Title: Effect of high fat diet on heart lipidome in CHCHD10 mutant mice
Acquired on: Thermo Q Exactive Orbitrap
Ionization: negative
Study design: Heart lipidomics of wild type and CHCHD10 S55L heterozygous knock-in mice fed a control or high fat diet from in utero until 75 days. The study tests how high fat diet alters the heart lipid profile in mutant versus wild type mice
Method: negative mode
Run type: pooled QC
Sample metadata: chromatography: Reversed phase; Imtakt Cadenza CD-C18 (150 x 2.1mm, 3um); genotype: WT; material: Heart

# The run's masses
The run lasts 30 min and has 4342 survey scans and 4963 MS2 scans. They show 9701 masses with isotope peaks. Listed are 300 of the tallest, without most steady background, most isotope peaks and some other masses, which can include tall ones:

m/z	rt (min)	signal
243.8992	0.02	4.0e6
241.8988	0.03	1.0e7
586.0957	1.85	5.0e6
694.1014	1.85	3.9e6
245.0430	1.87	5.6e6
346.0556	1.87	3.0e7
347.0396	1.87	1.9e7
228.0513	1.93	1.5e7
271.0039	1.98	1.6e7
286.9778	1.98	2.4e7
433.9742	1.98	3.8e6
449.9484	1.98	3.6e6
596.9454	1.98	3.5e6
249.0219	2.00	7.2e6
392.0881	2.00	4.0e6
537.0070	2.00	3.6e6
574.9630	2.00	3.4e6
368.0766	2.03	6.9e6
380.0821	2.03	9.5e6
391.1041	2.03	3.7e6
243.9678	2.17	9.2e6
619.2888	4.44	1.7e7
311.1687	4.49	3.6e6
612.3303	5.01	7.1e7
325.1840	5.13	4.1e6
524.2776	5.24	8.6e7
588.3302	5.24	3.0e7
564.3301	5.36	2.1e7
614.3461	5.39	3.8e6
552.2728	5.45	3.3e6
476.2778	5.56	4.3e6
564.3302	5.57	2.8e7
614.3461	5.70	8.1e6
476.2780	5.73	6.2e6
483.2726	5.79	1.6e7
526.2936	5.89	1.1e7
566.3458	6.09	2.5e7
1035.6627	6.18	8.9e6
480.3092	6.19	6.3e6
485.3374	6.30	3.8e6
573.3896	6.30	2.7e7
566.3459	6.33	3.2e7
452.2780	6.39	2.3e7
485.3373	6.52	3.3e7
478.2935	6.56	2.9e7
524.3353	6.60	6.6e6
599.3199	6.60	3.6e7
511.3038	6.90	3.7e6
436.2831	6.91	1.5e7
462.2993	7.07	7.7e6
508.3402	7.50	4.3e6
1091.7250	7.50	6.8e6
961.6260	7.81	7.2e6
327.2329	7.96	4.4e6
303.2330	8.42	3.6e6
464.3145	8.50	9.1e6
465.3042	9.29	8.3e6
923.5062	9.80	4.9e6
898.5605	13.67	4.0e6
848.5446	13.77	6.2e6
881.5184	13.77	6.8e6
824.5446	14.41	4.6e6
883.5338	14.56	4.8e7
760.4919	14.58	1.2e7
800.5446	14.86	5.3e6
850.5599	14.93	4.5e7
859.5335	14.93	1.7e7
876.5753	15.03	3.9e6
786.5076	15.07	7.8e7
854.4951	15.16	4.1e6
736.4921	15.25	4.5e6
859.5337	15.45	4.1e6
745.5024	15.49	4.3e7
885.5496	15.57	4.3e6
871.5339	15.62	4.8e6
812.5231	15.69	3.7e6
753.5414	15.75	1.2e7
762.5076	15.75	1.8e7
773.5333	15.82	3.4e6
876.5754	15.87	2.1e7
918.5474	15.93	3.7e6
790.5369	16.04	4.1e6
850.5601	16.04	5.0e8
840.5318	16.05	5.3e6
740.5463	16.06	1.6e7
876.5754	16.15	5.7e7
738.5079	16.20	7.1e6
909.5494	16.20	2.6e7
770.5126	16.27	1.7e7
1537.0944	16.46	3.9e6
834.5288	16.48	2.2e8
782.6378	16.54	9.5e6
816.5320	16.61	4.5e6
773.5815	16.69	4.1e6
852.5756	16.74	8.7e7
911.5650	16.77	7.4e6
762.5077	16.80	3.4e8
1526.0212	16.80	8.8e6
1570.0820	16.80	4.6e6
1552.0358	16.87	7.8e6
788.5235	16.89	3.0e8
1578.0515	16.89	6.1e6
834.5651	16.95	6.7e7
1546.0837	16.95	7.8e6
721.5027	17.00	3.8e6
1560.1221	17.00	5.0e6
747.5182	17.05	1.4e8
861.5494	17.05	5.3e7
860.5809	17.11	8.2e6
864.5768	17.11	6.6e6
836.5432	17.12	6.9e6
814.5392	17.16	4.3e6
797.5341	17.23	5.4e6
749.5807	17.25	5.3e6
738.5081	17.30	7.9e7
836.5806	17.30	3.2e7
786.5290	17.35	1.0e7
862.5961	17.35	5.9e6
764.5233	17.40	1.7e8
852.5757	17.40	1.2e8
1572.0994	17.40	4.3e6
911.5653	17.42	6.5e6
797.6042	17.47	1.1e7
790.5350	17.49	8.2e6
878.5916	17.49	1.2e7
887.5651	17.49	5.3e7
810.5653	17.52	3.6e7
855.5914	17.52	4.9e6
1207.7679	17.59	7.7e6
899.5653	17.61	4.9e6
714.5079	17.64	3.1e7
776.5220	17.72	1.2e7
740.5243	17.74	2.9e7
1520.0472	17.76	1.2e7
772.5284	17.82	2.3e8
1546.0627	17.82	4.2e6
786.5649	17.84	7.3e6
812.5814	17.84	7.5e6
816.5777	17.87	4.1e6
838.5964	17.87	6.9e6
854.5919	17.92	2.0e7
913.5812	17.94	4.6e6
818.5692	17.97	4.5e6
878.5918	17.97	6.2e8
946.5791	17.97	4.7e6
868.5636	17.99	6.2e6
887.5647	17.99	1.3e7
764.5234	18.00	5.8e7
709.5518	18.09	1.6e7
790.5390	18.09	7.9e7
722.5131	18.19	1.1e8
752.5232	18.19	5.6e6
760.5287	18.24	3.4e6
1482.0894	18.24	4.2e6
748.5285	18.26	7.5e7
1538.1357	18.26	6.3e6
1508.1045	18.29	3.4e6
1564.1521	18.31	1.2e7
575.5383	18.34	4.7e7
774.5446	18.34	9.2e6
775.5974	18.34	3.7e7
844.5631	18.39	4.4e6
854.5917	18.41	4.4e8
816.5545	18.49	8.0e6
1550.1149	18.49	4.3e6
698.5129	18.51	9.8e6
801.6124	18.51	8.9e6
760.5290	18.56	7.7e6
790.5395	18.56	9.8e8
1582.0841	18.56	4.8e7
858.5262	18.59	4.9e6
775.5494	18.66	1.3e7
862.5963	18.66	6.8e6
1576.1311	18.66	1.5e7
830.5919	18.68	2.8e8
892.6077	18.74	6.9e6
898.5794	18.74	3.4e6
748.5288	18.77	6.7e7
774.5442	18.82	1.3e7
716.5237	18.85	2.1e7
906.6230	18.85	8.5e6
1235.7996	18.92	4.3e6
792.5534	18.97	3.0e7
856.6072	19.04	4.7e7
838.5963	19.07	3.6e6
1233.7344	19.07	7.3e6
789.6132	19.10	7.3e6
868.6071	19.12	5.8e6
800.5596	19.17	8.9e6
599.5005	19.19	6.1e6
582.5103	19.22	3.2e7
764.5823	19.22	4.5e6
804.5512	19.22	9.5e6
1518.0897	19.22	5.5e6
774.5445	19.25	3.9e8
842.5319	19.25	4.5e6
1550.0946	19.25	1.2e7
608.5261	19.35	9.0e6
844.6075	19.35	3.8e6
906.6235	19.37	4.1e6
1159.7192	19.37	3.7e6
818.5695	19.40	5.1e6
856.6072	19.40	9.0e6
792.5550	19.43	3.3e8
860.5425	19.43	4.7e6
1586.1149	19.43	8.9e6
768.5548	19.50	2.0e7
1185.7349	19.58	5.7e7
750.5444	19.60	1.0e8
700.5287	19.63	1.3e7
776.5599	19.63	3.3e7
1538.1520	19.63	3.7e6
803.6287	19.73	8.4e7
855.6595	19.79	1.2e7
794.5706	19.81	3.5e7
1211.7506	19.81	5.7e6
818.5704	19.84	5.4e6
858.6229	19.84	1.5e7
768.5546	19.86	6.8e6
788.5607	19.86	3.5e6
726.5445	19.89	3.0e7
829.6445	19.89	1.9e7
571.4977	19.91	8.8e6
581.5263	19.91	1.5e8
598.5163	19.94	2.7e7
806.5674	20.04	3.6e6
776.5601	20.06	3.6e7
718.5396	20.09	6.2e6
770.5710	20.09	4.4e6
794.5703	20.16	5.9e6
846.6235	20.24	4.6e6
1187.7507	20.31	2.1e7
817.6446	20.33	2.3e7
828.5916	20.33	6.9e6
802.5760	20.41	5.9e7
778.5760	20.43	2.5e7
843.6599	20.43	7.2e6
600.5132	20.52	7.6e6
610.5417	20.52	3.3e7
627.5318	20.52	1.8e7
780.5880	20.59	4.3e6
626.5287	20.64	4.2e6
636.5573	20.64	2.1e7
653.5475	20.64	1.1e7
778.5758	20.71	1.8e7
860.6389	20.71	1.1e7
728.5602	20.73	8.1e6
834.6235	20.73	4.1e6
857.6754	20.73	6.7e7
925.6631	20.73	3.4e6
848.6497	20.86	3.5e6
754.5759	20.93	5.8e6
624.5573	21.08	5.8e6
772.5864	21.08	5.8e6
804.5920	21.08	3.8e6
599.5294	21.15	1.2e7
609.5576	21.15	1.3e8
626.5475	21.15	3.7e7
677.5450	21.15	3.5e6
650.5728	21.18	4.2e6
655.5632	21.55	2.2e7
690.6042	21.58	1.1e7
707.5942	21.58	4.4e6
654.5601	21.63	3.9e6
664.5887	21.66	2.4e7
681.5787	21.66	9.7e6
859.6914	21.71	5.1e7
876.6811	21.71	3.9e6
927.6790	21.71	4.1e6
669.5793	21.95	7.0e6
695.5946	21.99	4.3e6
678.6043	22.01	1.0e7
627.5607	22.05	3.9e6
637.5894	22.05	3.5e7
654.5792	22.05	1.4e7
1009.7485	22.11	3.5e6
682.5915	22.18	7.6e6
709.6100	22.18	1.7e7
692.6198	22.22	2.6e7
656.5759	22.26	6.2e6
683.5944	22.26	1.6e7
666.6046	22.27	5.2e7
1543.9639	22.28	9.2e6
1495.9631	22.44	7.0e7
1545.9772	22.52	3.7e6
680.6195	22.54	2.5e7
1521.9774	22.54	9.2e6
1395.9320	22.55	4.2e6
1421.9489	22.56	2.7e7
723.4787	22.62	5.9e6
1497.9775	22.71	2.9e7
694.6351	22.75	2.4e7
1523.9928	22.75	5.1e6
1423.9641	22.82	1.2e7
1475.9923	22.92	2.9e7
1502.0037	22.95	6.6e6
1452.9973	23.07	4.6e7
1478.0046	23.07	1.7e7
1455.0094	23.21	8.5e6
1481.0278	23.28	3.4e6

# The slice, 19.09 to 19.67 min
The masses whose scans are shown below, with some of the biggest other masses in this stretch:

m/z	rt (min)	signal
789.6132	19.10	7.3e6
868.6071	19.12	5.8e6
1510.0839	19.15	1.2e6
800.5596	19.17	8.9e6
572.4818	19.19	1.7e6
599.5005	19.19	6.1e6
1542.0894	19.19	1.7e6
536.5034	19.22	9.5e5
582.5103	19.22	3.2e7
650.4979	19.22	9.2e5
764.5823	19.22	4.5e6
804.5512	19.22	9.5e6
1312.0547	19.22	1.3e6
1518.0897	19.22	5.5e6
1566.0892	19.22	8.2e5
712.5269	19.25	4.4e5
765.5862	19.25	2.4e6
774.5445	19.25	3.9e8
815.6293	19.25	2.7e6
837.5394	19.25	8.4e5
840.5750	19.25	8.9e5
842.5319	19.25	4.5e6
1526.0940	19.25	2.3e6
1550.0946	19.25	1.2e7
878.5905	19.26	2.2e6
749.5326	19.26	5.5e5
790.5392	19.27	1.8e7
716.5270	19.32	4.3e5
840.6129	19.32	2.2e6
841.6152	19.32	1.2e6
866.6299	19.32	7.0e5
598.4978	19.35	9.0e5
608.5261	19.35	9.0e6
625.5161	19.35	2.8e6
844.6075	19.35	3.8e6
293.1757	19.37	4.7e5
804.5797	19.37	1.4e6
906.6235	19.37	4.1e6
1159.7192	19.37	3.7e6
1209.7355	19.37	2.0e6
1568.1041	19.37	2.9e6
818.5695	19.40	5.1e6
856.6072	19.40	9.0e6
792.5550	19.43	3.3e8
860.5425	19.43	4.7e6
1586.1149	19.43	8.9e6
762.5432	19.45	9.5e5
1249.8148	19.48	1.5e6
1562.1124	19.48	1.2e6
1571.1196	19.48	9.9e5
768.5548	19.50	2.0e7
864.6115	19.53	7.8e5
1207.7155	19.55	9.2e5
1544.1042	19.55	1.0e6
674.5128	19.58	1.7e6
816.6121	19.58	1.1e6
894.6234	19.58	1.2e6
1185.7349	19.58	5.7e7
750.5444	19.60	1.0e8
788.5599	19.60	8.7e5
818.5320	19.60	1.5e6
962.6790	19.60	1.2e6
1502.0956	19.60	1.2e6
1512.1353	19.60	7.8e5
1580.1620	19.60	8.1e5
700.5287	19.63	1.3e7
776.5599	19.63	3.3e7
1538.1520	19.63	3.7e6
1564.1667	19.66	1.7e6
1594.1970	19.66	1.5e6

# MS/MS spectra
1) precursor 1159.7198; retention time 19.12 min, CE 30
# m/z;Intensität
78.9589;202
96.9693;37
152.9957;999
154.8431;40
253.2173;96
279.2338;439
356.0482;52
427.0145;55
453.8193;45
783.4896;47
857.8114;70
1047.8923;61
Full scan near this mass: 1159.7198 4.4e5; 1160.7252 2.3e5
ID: Ion formula probably C61H109O16P2-. Class: Glycerophospholipids.
Possible structures for C61H110O16P2 [M-H]- (probability): 10% CCCCCC=CCC=CCCCCCCCC(=O)OCC(O)COP(=O)(O)OCC(O)COP(=O)(O)OCC(COC(=O)CCCCCCCC=CCC=CCCCCC)OC(=O)CCCCCCCC=CCCCCCC; 6% CCCCCC=CCC=CCCCCCCCC(=O)OCC(O)COP(=O)(O)OCC(O)COP(=O)(O)OCC(COC(=O)CCCCCCCC=CCCCCCC)OC(=O)CCCCCCCC=CCC=CCCCCC; 5% CCCCCC=CCC=CCCCCCCCC(=O)OCC(COP(=O)(O)OCC(O)COP(=O)(O)OCC(O)COC(=O)CCCCCCCC=CCCCCCC)OC(=O)CCCCCCCC=CCC=CCCCCC; 79% something else
Fragment ions: m/z 857.8114 C60H105O2-; m/z 279.2338 C18H31O2-; m/z 253.2173 C16H29O2-; m/z 152.9957 C3H6O5P-; m/z 78.9589 O3P-

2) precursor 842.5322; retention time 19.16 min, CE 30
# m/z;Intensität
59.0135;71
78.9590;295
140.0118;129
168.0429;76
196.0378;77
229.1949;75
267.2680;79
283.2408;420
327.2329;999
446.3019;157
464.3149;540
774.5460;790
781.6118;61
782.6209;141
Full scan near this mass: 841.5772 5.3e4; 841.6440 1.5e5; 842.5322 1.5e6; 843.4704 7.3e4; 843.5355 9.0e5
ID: Likely the lipid PE O-40:7 (C45H78NO7P, [M-H+HCOONa]-). Another ion of the same compound would help confirm this.
Fragment ions: m/z 774.5460 C45H77NO7P- loss of CHNaO2; m/z 446.3019 C21H46NNaO5P-; m/z 327.2329 C22H31O2-; m/z 78.9590 O3P-; m/z 59.0135 C2H3O2-

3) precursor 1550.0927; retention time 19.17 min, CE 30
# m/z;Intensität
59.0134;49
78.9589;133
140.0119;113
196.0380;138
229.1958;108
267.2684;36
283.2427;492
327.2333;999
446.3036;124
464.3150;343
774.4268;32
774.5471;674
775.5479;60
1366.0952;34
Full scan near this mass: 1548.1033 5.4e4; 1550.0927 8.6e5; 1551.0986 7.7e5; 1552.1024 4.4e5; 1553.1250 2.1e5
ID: Comes out with scan 2, and together they fit one molecule, C45H78NO7P, as [M-H+HCOONa]- there and [2M-H]- here. Lipid PE O-40:7 (C45H78NO7P, [2M-H]-); chains and positions are not fixed. Another ion of the same compound would help confirm this.
Fragment ions: m/z 464.3150 C23H47NO6P-; m/z 446.3036 C23H45NO5P-; m/z 283.2427 C21H31-; m/z 229.1958 C17H25-; m/z 196.0380 C5H11NO5P-; m/z 140.0119 C2H7NO4P-; m/z 78.9589 O3P-; m/z 59.0134 C2H3O2-

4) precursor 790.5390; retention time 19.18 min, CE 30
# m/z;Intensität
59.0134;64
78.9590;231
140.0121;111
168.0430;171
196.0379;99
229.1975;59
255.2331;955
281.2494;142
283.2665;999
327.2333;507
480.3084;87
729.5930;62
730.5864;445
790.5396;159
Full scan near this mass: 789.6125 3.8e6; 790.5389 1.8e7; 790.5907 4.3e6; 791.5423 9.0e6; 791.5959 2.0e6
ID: Ion formula C45H77NO8P-; adduct and structure open.
Fragment ions: m/z 790.5396 C45H77NO8P- precursor; m/z 480.3084 C23H47NO7P-; m/z 327.2333 C22H31O2-; m/z 281.2494 C18H33O2-; m/z 255.2331 C16H31O2-; m/z 196.0379 C5H11NO5P-; m/z 168.0430 C4H11NO4P-; m/z 140.0121 C2H7NO4P-; m/z 78.9590 O3P-; m/z 59.0134 C2H3O2-

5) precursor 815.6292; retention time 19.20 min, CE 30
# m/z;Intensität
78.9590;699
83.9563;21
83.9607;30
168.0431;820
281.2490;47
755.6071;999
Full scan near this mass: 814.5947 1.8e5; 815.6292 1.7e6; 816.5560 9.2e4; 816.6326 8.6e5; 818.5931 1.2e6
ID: Fragments are those of a sphingomyelin. Mass fits SM 39:2;O2, C44H87N2O6P, as [M+HCOO]-.
Fragment ions: m/z 755.6071 C43H84N2O6P- loss of C2H4O2; m/z 281.2490 C18H33O2-; m/z 168.0431 C4H11NO4P-; m/z 78.9590 O3P-

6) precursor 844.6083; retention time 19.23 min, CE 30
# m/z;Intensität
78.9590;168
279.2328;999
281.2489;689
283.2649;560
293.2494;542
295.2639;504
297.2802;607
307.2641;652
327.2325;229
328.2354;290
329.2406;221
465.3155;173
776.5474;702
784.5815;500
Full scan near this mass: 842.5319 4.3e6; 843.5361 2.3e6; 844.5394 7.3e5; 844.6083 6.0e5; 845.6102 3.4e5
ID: Ion formula probably C46H87NO10P-. The spectrum may be mixed.
Fragment ions: m/z 327.2325 C22H31O2-; m/z 307.2641 C20H35O2-; m/z 297.2802 C19H37O2-; m/z 295.2639 C19H35O2-; m/z 293.2494 C19H33O2-; m/z 283.2649 C18H35O2-; m/z 281.2489 C18H33O2-; m/z 279.2328 C18H31O2-; m/z 78.9590 O3P-

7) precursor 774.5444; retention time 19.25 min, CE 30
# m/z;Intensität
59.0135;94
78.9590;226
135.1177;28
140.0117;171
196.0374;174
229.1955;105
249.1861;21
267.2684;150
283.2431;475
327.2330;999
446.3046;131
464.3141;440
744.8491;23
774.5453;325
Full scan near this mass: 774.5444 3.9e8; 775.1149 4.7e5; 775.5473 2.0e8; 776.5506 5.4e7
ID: Elutes with scan 2, and together they fit one molecule, C45H78NO7P, as [M-H+HCOONa]- there and [M-H]- here. That would make the ion C45H77NO7P-.
Fragment ions: m/z 774.5453 C45H77NO7P- precursor; m/z 464.3141 C23H47NO6P-; m/z 446.3046 C23H45NO5P-; m/z 327.2330 C22H31O2-; m/z 283.2431 C21H31-; m/z 267.2684 C18H35O-; m/z 229.1955 C17H25-; m/z 196.0374 C5H11NO5P-; m/z 140.0117 C2H7NO4P-; m/z 78.9590 O3P-; m/z 59.0135 C2H3O2-

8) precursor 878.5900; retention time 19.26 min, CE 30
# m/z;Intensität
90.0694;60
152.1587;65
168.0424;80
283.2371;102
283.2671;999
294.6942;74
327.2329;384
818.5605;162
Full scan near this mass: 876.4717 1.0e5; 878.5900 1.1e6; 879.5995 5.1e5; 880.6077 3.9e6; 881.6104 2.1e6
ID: Ion formula probably C49H85NO10P-. This scan alone may not settle the call. Much of the strong signal is not assigned to this ion.

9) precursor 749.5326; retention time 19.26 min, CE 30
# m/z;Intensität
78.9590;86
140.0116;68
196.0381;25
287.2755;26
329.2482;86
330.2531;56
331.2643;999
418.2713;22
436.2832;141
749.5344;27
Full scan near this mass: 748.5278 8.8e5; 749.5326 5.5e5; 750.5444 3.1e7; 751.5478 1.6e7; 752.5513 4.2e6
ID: Likely the lipid PE O-38:6 (C43H76NO7P, [M-H]-). The selected precursor is its M+1 isotope peak.

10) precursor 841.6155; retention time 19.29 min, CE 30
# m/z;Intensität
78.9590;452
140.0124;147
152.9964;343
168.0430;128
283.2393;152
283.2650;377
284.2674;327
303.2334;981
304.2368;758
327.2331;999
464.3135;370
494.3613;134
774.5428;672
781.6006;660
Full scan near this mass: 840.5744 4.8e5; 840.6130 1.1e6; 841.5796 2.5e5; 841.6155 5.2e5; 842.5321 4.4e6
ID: Tentatively the lipid PC O-38:4 (C46H86NO7P, [M+HCOO]-). The selected precursor is its M+1 isotope peak.

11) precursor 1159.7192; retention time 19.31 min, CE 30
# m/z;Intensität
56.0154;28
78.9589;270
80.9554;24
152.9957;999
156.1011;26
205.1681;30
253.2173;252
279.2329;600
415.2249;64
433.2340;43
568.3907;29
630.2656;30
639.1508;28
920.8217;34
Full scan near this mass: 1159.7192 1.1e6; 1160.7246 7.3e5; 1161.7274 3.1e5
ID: C61H109O16P2-; most likely C61H110O16P2 as [M-H]-. No structure assigned. Class: Glycerophospholipids.
Possible structures for C61H110O16P2 [M-H]- (probability): 9% CCCCCC=CCC=CCCCCCCCC(=O)OCC(COP(=O)(O)OCC(O)COP(=O)(O)OCC(O)COC(=O)CCCCCCCC=CCCCCCC)OC(=O)CCCCCCCC=CCC=CCCCCC; 6% CCCCCC=CCC=CCCCCCCCC(=O)OCC(O)COP(=O)(O)OCC(O)COP(=O)(O)OCC(COC(=O)CCCCCCCC=CCCCCCC)OC(=O)CCCCCCCC=CCC=CCCCCC; 4% CCCCCC=CCC=CCCCCCCCC(=O)OCC(O)COP(=O)(O)OCC(O)COP(=O)(O)OCC(COC(=O)CCCCCCCC=CCC=CCCCCC)OC(=O)CCCCCCCC=CCCCCCC; 81% something else
Fragment ions: m/z 415.2249 C21H36O6P-; m/z 279.2329 C18H31O2-; m/z 253.2173 C16H29O2-; m/z 152.9957 C3H6O5P-; m/z 78.9589 O3P-

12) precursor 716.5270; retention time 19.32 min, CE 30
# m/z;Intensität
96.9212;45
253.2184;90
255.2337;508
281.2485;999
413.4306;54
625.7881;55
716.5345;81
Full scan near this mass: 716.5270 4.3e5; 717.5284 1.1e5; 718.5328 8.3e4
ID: Tentatively the lipid PE 34:1 (C39H76NO8P, [M-H]-).
Fragment ions: m/z 281.2485 C18H33O2-; m/z 255.2337 C16H31O2-

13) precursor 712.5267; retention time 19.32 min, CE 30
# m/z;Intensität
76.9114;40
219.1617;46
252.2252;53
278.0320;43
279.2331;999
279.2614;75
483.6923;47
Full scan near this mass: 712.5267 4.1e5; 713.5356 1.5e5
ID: C40H75NO7P-; most likely C40H76NO7P as [M-H]-. No structure assigned. Class: Glycerophospholipids. This scan alone may not settle the call.
Fragment ions: m/z 279.2331 C18H31O2-

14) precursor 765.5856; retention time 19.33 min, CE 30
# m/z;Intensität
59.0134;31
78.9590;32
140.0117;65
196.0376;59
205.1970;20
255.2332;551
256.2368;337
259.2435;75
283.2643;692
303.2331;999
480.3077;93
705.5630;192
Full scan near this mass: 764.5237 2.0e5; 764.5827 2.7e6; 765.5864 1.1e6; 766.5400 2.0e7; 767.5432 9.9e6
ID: Likely the lipid PC O-32:0 (C40H82NO7P, [M+HCOO]-). The selected precursor is its M+1 isotope peak.

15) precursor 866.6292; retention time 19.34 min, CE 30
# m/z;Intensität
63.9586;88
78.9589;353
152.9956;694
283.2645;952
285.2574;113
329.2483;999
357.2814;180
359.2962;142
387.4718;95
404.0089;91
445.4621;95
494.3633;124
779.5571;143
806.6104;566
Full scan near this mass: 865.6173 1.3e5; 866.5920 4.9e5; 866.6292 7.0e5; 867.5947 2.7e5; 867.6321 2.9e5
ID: Tentatively the lipid PC O-40:5 (C48H88NO7P, [M+HCOO]-).
Fragment ions: m/z 779.5571 C45H80O8P- loss of C4H9NO; m/z 359.2962 C24H39O2-; m/z 329.2483 C22H33O2-; m/z 283.2645 C18H35O2-; m/z 152.9956 C3H6O5P-; m/z 78.9589 O3P-

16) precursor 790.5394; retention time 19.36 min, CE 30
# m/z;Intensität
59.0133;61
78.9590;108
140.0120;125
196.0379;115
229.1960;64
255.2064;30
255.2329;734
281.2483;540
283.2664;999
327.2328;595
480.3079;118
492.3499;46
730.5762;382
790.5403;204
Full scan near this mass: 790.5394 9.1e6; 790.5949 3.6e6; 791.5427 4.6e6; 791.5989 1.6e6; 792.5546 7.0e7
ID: Ion formula C45H77NO8P-; adduct and structure open. Class: Glycerophospholipids.
Fragment ions: m/z 790.5403 C45H77NO8P- precursor; m/z 327.2328 C22H31O2-; m/z 281.2483 C18H33O2-; m/z 255.2329 C16H31O2-; m/z 229.1960 C17H25-; m/z 196.0379 C5H11NO5P-; m/z 140.0120 C2H7NO4P-; m/z 78.9590 O3P-; m/z 59.0133 C2H3O2-

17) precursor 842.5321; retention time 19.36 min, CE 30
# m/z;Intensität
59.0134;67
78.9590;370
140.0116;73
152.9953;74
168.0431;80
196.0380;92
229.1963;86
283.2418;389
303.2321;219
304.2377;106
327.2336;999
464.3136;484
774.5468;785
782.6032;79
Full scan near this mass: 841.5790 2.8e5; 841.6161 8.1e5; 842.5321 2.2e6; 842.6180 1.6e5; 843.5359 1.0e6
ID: Tentatively the lipid PE O-40:7 (C45H78NO7P, [M-H+HCOONa]-). Another ion of the same compound would help confirm this.
Fragment ions: m/z 327.2336 C22H31O2-; m/z 303.2321 C20H31O2-; m/z 229.1963 C17H25-; m/z 78.9590 O3P-; m/z 59.0134 C2H3O2-

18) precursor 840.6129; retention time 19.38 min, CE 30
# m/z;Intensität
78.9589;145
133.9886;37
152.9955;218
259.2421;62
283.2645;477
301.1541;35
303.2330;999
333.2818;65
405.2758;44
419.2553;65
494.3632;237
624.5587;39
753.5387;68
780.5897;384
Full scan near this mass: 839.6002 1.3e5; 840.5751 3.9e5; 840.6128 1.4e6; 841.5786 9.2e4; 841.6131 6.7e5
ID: Tentatively the lipid PC O-38:4 (C46H86NO7P, [M+HCOO]-).
Fragment ions: m/z 780.5897 C45H83NO7P- loss of C2H4O2; m/z 303.2330 C20H31O2-; m/z 283.2645 C18H35O2-; m/z 152.9955 C3H6O5P-; m/z 78.9589 O3P-

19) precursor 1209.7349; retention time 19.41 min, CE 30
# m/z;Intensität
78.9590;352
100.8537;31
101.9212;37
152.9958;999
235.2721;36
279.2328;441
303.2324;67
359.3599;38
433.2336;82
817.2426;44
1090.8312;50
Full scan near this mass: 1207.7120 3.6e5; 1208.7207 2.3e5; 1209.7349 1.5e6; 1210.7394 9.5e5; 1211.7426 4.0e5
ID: Ion formula probably C65H111O16P2-. Class: Glycerophospholipids.
Possible structures for C65H112O16P2 [M-H]- (probability): 7% CCC=CCC=CCC=CCC=CCC=CCCCC(=O)OCC(O)COP(=O)(O)OCC(O)COP(=O)(O)OCC(COC(=O)CCCCCCCC=CCC=CCCCCC)OC(=O)CCCCCCCC=CCCCCCCCC; 6% CCCCCC=CCC=CCC=CCC=CCCCC(=O)OC(COC(=O)CCCCCCCC=CCC=CCCCCC)COP(=O)(O)OCC(O)COP(=O)(O)OCC(O)COC(=O)CCCCCCCC=CCC=CCCCCC; 87% something else
Fragment ions: m/z 303.2324 C20H31O2-; m/z 279.2328 C18H31O2-; m/z 152.9958 C3H6O5P-; m/z 78.9590 O3P-

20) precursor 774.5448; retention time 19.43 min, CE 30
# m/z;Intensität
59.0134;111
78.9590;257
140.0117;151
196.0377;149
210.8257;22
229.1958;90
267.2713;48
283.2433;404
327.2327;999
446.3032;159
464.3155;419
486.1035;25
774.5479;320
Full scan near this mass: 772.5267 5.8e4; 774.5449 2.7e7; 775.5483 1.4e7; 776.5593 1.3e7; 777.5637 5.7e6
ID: This mass peaks at the same time as that of scan 2, and together they fit one molecule, C45H78NO7P, as [M-H+HCOONa]- there and [M-H]- here. Tentatively the lipid PE O-40:7 (C45H78NO7P, [M-H]-).
Fragment ions: m/z 774.5479 C45H77NO7P- precursor; m/z 446.3032 C23H45NO5P-; m/z 327.2327 C22H31O2-; m/z 283.2433 C21H31-; m/z 229.1958 C17H25-; m/z 196.0377 C5H11NO5P-; m/z 140.0117 C2H7NO4P-; m/z 78.9590 O3P-; m/z 59.0134 C2H3O2-

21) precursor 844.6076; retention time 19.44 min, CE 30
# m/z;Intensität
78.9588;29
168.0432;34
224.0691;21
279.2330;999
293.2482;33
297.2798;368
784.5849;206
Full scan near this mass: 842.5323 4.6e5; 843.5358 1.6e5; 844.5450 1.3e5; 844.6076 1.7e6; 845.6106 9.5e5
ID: [M+HCOO]- of PC 18:2_19:0, C45H86NO8P (rule-based lipid annotation).
Fragment ions: m/z 784.5849 C44H83NO8P- loss of C2H4O2; m/z 297.2798 C19H37O2-; m/z 279.2330 C18H31O2-

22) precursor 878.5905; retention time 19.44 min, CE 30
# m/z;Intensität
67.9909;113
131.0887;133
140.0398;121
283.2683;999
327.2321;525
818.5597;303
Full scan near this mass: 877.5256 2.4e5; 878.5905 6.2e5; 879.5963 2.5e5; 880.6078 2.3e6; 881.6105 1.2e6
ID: Ion formula C49H85NO10P-; adduct and structure open. Much of the strong signal is not assigned to this ion.

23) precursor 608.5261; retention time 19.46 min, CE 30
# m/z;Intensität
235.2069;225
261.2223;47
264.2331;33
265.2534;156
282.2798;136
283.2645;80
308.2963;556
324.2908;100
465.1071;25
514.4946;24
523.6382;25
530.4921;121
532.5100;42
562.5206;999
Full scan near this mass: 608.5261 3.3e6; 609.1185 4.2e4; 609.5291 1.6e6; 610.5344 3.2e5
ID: Ion formula C37H70NO5-; adduct and structure open. Class: Fatty Acyls.
Fragment ions: m/z 562.5206 C36H68NO3- loss of CH2O2; m/z 532.5100 C35H66NO2- loss of C2H4O3; m/z 324.2908 C20H38NO2-; m/z 308.2963 C20H38NO-; m/z 283.2645 C18H35O2-; m/z 282.2798 C18H36NO-; m/z 265.2534 C18H33O-; m/z 261.2223 C18H29O-; m/z 235.2069 C16H27O-

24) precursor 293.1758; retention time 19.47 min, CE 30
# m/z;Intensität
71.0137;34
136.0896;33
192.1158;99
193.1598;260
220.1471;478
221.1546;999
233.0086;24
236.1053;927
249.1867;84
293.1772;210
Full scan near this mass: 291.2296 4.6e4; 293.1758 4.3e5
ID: Likely CC(C)(C)C1=CC(O)(CCC(=O)O)C=C(C(C)(C)C)C1=O or a close isomer (C17H26O4, [M-H]-). Class: Prenol lipids.
Possible structures for C17H26O4 [M-H]- (probability): 46% CC(C)(C)C1=CC(O)(CCC(=O)O)C=C(C(C)(C)C)C1=O; 54% something else
Fragment ions: m/z 293.1772 C17H25O4- precursor; m/z 249.1867 C16H25O2- loss of CO2; m/z 236.1053 C13H16O4-•; m/z 221.1546 C14H21O2- loss of C3H4O2; m/z 220.1471 C14H20O2-•; m/z 193.1598 C13H21O-

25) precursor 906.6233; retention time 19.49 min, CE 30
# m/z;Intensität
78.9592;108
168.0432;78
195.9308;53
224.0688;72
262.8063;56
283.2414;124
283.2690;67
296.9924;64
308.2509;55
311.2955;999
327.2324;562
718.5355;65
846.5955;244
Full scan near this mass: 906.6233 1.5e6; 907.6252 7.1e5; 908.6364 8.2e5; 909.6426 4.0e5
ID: Tentatively the lipid PC 42:6 (C50H88NO8P, [M+HCOO]-).
Fragment ions: m/z 327.2324 C22H31O2-; m/z 311.2955 C20H39O2-; m/z 224.0688 C7H15NO5P-; m/z 168.0432 C4H11NO4P-; m/z 78.9592 O3P-

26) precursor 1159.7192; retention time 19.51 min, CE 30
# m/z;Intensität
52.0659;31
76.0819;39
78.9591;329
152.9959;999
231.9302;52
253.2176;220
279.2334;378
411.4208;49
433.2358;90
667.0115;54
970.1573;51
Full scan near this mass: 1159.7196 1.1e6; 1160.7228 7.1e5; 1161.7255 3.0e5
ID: Ion formula probably C61H109O16P2-. Class: Glycerophospholipids.
Possible structures for C61H110O16P2 [M-H]- (probability): 10% CCCCCC=CCC=CCCCCCCCC(=O)OCC(O)COP(=O)(O)OCC(O)COP(=O)(O)OCC(COC(=O)CCCCCCCC=CCC=CCCCCC)OC(=O)CCCCCCCC=CCCCCCC; 6% CCCCCC=CCC=CCCCCCCCC(=O)OCC(O)COP(=O)(O)OCC(O)COP(=O)(O)OCC(COC(=O)CCCCCCCC=CCCCCCC)OC(=O)CCCCCCCC=CCC=CCCCCC; 5% CCCCCC=CCC=CCCCCCCCC(=O)OCC(COP(=O)(O)OCC(O)COP(=O)(O)OCC(O)COC(=O)CCCCCCCC=CCCCCCC)OC(=O)CCCCCCCC=CCC=CCCCCC; 79% something else
Fragment ions: m/z 433.2358 C21H38O7P-; m/z 411.4208 C27H55O2-; m/z 279.2334 C18H31O2-; m/z 253.2176 C16H29O2-; m/z 152.9959 C3H6O5P-; m/z 78.9591 O3P-

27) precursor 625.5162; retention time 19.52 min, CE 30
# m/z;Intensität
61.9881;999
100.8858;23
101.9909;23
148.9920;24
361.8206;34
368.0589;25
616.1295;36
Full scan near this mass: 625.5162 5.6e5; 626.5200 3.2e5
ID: Appears at about the same time as scan 23, and together they fit one molecule, C36H69NO3, as [M+HCOO]- there and [M+NO3]- here. From this scan alone: Candidate ion formulas, none certain: C36H69N2O6- 0.26.

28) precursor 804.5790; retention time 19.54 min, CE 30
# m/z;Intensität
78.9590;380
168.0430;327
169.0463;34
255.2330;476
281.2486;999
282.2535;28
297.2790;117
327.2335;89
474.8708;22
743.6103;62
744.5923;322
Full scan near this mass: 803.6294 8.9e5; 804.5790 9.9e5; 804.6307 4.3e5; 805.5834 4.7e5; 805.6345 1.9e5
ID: Likely the lipid PC 34:1 (C42H82NO8P, [M+HCOO]-).
Fragment ions: m/z 327.2335 C22H31O2-; m/z 297.2790 C19H37O2-; m/z 281.2486 C18H33O2-; m/z 255.2330 C16H31O2-; m/z 168.0430 C4H11NO4P-; m/z 78.9590 O3P-

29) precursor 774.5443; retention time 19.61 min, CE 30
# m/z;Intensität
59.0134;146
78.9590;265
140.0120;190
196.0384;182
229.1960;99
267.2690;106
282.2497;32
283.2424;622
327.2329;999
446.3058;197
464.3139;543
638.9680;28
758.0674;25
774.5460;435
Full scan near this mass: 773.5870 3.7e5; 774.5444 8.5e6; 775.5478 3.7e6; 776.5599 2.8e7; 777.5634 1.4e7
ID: This mass peaks at the same time as that of scan 2, and the two masses fit one molecule, C45H78NO7P, as [M-H+HCOONa]- there and [M-H]- here. Tentatively the lipid PE O-40:7 (C45H78NO7P, [M-H]-).
Fragment ions: m/z 774.5460 C45H77NO7P- precursor; m/z 464.3139 C23H47NO6P-; m/z 327.2329 C22H31O2-; m/z 283.2424 C21H31-; m/z 267.2690 C18H35O-; m/z 229.1960 C17H25-; m/z 196.0384 C5H11NO5P-; m/z 140.0120 C2H7NO4P-; m/z 78.9590 O3P-; m/z 59.0134 C2H3O2-

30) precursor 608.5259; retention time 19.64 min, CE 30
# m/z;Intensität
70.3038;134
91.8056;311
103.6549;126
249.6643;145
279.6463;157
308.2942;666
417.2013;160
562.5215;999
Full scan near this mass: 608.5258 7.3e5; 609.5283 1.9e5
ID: Ion formula C37H70NO5-; adduct and structure open. This scan alone may not settle the call.

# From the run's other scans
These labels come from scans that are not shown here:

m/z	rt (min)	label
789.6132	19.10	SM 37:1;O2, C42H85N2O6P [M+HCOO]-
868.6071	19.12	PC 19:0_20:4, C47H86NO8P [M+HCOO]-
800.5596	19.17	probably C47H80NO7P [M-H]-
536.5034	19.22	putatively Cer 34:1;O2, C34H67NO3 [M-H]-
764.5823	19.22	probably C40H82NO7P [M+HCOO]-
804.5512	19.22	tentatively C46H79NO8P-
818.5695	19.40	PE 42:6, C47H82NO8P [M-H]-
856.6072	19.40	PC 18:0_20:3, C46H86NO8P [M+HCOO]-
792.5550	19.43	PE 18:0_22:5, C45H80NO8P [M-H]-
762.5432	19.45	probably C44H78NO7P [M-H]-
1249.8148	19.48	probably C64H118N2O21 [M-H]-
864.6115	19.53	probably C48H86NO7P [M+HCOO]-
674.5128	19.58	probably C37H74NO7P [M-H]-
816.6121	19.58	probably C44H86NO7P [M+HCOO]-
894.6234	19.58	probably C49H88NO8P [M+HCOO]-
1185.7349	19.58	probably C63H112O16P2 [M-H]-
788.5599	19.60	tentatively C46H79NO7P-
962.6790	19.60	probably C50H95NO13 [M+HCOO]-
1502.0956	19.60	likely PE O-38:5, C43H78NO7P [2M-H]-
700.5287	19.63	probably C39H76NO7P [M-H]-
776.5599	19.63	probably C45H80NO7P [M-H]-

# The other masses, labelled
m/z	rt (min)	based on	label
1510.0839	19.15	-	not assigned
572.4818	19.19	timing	probably [M+Cl]- of the molecule that gives 536.5034 (putatively Cer 34:1;O2)
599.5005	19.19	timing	probably [M+NO3]- of the molecule that gives 536.5034 (putatively Cer 34:1;O2)
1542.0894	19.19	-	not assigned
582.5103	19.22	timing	probably [M+HCOO]- of the molecule that gives 536.5034 (putatively Cer 34:1;O2)
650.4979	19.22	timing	probably [M+CF3COO]- of the molecule that gives 536.5034 (putatively Cer 34:1;O2)
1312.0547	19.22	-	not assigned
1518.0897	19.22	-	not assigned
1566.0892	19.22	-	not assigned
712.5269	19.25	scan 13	probably C40H76NO7P [M-H]-
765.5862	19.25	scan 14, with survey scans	probably an isotope peak of 764.5823
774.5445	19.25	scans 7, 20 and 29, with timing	probably [M-H]- of the molecule that gives 842.5319 (likely PE O-40:7)
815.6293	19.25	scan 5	SM 39:2;O2, C44H87N2O6P [M+HCOO]-
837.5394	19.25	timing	probably [M+NO3]- of the molecule that gives 842.5319 (likely PE O-40:7)
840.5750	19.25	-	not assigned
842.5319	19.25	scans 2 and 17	likely PE O-40:7, C45H78NO7P [M-H+HCOONa]-
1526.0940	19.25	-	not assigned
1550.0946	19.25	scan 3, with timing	probably [2M-H]- of the molecule that gives 842.5319 (likely PE O-40:7)
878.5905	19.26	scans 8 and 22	tentatively C49H85NO10P- (the spectrum may be mixed)
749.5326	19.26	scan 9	perhaps an isotope peak of C43H75NO7P-
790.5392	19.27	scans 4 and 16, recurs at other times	C45H77NO8P- (perhaps background, or a peak's tail)
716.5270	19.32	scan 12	tentatively PE 34:1, C39H76NO8P [M-H]-
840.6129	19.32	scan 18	tentatively PC O-38:4, C46H86NO7P [M+HCOO]-
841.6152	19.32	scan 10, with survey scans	probably an isotope peak of 840.6129
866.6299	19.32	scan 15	tentatively PC O-40:5, C48H88NO7P [M+HCOO]-
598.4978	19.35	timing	probably [M+Cl]- of the molecule that gives 608.5261 (C36H69NO3)
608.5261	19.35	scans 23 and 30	C37H70NO5-, which with 598.4978 and 625.5161 fits [M+HCOO]- of C36H69NO3
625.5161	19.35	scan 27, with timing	probably [M+NO3]- of the molecule that gives 608.5261 (C36H69NO3)
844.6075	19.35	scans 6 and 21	PC 18:2_19:0, C45H86NO8P [M+HCOO]-
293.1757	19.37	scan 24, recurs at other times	likely CC(C)(C)C1=CC(O)(CCC(=O)O)C=C(C(C)(C)C)C1=O or an isomer, C17H26O4 [M-H]-, usually a lab contaminant (perhaps background, or a peak's tail)
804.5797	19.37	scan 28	likely PC 34:1, C42H82NO8P [M+HCOO]-
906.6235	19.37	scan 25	tentatively PC 42:6, C50H88NO8P [M+HCOO]-
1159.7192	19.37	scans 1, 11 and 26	probably C61H110O16P2 [M-H]-
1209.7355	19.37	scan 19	tentatively C65H111O16P2-
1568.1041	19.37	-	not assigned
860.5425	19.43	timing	probably [M-H+HCOONa]- of the molecule that gives 792.5550 (PE 18:0_22:5)
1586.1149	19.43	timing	probably [2M-H]- of the molecule that gives 792.5550 (PE 18:0_22:5)
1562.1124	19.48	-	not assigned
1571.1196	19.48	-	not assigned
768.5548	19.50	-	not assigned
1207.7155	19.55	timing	probably [M+Na-2H]- of the molecule that gives 1185.7349 (C63H112O16P2)
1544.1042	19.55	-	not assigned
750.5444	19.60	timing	probably [M-H]- of the molecule that gives 1502.0956 (likely PE O-38:5)
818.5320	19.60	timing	probably [M-H+HCOONa]- of the molecule that gives 1502.0956 (likely PE O-38:5)
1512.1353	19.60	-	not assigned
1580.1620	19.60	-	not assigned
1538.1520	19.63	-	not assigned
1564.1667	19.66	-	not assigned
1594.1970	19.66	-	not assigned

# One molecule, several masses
- At 19.22 min, 5 masses probably come from one molecule, putatively Cer 34:1;O2 (C34H67NO3): 536.5034 [M-H]-, 582.5103 [M+HCOO]-, 572.4818 [M+Cl]-, 599.5005 [M+NO3]- and 650.4979 [M+CF3COO]-.
- At 19.25 min, 4 masses probably come from one molecule, likely PE O-40:7 (C45H78NO7P): 842.5319 [M-H+HCOONa]-, 774.5445 [M-H]-, 837.5394 [M+NO3]- and 1550.0946 [2M-H]-.
- At 19.35 min, 3 masses probably come from one molecule, C36H69NO3: 608.5261 [M+HCOO]-, 598.4978 [M+Cl]- and 625.5161 [M+NO3]-.
- At 19.43 min, 3 masses probably come from one molecule, PE 18:0_22:5 (C45H80NO8P): 792.5550 [M-H]-, 860.5425 [M-H+HCOONa]- and 1586.1149 [2M-H]-.
- At 19.58 min, 2 masses probably come from one molecule, C63H112O16P2: 1185.7349 [M-H]- and 1207.7155 [M+Na-2H]-.
- At 19.60 min, 3 masses probably come from one molecule, likely PE O-38:5 (C43H78NO7P): 1502.0956 [2M-H]-, 750.5444 [M-H]- and 818.5320 [M-H+HCOONa]-.